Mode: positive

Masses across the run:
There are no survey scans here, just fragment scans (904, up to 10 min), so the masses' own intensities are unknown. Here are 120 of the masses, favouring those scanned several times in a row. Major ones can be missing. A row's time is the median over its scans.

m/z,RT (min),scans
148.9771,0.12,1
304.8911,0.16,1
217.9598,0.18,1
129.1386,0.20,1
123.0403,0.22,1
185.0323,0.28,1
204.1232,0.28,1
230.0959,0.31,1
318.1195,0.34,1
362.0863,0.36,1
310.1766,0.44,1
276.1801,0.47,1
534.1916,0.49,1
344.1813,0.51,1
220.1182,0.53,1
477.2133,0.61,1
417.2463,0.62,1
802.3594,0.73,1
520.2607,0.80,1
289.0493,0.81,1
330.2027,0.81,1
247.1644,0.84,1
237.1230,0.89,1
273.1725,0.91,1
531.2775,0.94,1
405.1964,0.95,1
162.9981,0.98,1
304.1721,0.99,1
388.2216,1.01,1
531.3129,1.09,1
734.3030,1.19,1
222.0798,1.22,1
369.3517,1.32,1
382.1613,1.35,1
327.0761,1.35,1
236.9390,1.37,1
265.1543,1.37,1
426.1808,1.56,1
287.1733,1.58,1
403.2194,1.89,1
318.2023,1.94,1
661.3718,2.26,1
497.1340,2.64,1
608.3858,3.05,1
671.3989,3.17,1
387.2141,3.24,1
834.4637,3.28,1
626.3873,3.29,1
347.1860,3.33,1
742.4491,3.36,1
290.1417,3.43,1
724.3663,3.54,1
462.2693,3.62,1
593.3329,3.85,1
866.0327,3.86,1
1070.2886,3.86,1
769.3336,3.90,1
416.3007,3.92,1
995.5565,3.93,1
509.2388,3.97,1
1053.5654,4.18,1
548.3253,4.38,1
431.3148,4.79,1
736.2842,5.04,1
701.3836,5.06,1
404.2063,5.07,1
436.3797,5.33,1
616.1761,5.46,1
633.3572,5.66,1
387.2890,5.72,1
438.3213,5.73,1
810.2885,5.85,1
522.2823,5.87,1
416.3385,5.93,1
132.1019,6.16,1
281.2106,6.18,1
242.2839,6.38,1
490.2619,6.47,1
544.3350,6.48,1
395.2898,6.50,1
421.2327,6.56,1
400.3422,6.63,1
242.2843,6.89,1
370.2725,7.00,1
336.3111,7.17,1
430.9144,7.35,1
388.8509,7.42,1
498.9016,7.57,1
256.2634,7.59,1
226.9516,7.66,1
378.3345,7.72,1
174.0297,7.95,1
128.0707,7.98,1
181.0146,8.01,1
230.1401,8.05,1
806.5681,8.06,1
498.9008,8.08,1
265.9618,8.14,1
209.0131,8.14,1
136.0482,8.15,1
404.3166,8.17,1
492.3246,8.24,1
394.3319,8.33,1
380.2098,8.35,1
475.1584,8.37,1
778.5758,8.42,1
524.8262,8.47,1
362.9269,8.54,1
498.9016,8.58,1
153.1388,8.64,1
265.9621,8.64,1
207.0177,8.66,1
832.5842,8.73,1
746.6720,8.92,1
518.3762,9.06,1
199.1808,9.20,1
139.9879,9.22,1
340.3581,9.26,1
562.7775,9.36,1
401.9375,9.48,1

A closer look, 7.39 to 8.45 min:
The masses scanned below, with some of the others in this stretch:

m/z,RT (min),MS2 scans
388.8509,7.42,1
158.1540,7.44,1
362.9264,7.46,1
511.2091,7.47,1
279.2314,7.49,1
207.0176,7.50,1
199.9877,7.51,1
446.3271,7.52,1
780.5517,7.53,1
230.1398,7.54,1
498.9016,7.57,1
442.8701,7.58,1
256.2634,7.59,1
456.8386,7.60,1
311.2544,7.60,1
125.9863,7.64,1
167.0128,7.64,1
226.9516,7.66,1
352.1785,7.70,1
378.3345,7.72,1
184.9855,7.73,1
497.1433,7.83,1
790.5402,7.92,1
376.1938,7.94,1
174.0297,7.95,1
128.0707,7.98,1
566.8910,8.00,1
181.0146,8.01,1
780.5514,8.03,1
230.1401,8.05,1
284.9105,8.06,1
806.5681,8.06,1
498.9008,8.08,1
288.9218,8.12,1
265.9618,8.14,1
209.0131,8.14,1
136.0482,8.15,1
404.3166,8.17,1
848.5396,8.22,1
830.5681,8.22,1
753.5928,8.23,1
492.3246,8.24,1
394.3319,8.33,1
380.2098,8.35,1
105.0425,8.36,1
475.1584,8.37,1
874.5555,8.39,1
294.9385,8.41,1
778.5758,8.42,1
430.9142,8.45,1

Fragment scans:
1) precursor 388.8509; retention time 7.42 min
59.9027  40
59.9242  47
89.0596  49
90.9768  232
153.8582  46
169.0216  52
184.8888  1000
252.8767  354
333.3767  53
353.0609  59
Reads as inorganic or metal-containing ion. Confidence 0.80.

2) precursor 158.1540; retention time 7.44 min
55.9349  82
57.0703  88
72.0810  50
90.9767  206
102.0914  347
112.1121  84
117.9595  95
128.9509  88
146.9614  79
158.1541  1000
Ion formula probably C9H20NO+. This scan alone may not settle the call.

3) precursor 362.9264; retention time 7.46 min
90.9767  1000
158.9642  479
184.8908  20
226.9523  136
Reads as salt cluster ion. Confidence 0.94.

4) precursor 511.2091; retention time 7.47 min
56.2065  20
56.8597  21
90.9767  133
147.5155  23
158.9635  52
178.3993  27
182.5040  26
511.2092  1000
Ion formula probably C30H32NaO6+. This scan alone may not settle the call.

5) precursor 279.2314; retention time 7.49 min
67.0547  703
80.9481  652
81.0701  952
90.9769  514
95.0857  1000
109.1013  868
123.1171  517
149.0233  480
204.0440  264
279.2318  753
A weak lead: FA 18:2;O, C18H32O3, [M+H-H2O]+. Confidence 0.65.
Peak assignments: 67.0547 C5H7+; 81.0701 C6H9+; 95.0857 C7H11+; 109.1013 C8H13+; 123.1171 C9H15+; 279.2318 C18H31O2+ precursor

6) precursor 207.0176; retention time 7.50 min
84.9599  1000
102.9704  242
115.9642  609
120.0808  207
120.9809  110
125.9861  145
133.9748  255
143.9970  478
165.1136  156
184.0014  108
Reads as inorganic or metal-containing ion. Confidence 0.80.

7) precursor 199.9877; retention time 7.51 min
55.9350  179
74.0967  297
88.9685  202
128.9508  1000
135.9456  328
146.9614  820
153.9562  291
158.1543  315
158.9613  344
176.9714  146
Reads as inorganic or metal-containing ion. Confidence 0.80.

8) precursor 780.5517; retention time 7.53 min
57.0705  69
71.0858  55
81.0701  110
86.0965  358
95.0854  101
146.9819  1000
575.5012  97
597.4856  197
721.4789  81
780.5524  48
C42H80NNaO8P+; most likely C42H80NO8P as [M+Na]+. No structure assigned. Confidence 0.88.
Peak assignments: 57.0705 C4H9+; 71.0858 C5H11+; 81.0701 C6H9+; 86.0965 C5H12N+; 95.0854 C7H11+; 146.9819 C2H5NaO4P+; 575.5012 C35H68NaO4+; 721.4789 C39H71NaO8P+ (loss of C3H9N); 780.5524 C42H80NNaO8P+ precursor

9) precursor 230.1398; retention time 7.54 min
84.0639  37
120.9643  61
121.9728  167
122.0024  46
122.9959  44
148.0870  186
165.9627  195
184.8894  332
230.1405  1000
Ion formula probably C12H16N5+. This ion alone may not settle the call.

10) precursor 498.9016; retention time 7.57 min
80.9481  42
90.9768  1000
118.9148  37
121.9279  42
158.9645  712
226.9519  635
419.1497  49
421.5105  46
Reads as salt cluster ion. Confidence 0.96.

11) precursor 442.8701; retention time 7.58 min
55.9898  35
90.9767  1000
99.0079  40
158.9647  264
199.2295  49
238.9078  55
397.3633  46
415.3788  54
Reads as inorganic or metal-containing ion. Confidence 0.80.

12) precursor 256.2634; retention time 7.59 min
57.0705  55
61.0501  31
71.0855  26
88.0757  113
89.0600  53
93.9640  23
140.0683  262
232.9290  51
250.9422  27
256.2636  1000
Ion formula probably C16H34NO+.

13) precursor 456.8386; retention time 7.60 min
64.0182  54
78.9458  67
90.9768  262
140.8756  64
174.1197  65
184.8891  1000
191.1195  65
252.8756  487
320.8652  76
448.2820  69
Reads as inorganic or metal-containing ion. Confidence 0.80.

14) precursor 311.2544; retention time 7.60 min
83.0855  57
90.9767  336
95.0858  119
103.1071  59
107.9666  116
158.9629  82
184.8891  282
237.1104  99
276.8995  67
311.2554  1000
Fragments with one fitting formula: 95.0858 C7H11+, 83.0855 C6H11+.

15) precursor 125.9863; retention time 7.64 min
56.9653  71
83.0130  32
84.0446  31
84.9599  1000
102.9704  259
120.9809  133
Likely calcium adduct ion: CaC3H4NO2+. Confidence 0.65.

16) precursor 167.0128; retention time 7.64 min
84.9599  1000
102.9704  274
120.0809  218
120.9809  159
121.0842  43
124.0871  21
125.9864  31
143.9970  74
Likely calcium adduct ion: CaC5H7N2O2+. Confidence 0.86.

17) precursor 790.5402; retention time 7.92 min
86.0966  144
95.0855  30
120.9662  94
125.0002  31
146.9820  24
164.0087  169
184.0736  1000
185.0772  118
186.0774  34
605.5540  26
Ion formula probably C43H78NNaO8P+. Confidence 0.77.
Peak assignments: 86.0966 C5H12N+; 164.0087 C2H8NNaO4P+

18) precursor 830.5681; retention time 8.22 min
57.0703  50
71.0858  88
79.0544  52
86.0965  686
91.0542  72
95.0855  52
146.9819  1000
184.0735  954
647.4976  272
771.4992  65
Composition C46H82NNaO8P+; not identified further. Confidence 0.92.
Peak assignments: 57.0703 C4H9+; 71.0858 C5H11+; 79.0544 C6H7+; 86.0965 C5H12N+; 91.0542 C7H7+; 95.0855 C7H11+; 146.9819 C2H5NaO4P+

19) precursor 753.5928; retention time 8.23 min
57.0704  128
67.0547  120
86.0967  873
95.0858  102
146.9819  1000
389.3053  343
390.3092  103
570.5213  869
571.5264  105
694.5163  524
Likely the lipid SM 36:1;O2 (C41H83N2O6P, [M+Na]+). Confidence 0.90.
Peak assignments: 57.0704 C4H9+; 67.0547 C5H7+; 86.0967 C5H12N+; 95.0858 C7H11+; 146.9819 C2H5NaO4P+; 570.5213 C36H69NNaO2+; 694.5163 C38H74NNaO6P+ (loss of C3H9N)

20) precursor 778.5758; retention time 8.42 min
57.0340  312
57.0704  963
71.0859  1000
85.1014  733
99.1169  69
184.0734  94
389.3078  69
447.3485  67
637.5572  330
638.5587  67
Composition C45H81NO7P+; not identified further. Confidence 0.91. Likely class: Glycerophospholipids.
Peak assignments: 57.0340 C3H5O+; 57.0704 C4H9+; 71.0859 C5H11+; 85.1014 C6H13+; 99.1169 C7H15+; 184.0734 C5H15NO4P+; 447.3485 C28H47O4+; 637.5572 C43H73O3+

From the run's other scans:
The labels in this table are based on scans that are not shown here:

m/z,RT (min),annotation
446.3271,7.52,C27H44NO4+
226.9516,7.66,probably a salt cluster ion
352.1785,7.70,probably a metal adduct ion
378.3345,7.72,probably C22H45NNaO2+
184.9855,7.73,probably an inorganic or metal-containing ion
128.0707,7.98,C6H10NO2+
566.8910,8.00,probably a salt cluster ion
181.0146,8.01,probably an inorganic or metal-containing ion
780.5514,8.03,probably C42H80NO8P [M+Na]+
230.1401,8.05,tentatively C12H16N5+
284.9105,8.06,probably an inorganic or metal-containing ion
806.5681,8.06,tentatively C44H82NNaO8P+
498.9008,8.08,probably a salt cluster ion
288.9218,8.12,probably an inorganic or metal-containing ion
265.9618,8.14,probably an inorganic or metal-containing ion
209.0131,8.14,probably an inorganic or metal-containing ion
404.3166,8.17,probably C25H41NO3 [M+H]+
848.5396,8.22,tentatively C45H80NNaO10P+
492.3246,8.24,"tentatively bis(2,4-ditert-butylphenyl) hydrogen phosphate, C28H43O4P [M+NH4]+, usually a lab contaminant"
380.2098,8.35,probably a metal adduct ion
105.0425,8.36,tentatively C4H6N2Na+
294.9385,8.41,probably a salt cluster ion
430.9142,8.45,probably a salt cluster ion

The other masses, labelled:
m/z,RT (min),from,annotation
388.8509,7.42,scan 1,probably an inorganic or metal-containing ion
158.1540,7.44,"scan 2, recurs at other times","tentatively C9H20NO+ (perhaps background, or a peak's tail)"
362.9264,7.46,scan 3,probably a salt cluster ion
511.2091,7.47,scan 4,tentatively C30H32NaO6+
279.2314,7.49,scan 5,"tentatively FA 18:2;O, C18H32O3 [M+H-H2O]+"
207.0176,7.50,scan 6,probably an inorganic or metal-containing ion
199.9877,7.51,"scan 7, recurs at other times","probably an inorganic or metal-containing ion (perhaps background, or a peak's tail)"
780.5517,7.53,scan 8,probably C42H80NO8P [M+Na]+
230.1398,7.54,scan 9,tentatively C12H16N5+
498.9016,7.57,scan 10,probably a salt cluster ion
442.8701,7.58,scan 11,probably an inorganic or metal-containing ion
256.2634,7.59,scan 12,tentatively C16H34NO+
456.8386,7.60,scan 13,probably an inorganic or metal-containing ion
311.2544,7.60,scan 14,unknown
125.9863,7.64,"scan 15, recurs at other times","probably a calcium adduct ion (perhaps background, or a peak's tail)"
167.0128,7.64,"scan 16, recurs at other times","probably a calcium adduct ion (perhaps background, or a peak's tail)"
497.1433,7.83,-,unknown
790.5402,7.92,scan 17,tentatively C43H78NNaO8P+
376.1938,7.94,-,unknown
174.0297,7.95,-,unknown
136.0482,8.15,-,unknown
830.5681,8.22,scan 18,C46H82NNaO8P+
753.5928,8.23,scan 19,"likely SM 36:1;O2, C41H83N2O6P [M+Na]+"
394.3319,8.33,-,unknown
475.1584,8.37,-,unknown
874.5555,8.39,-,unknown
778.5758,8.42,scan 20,C45H81NO7P+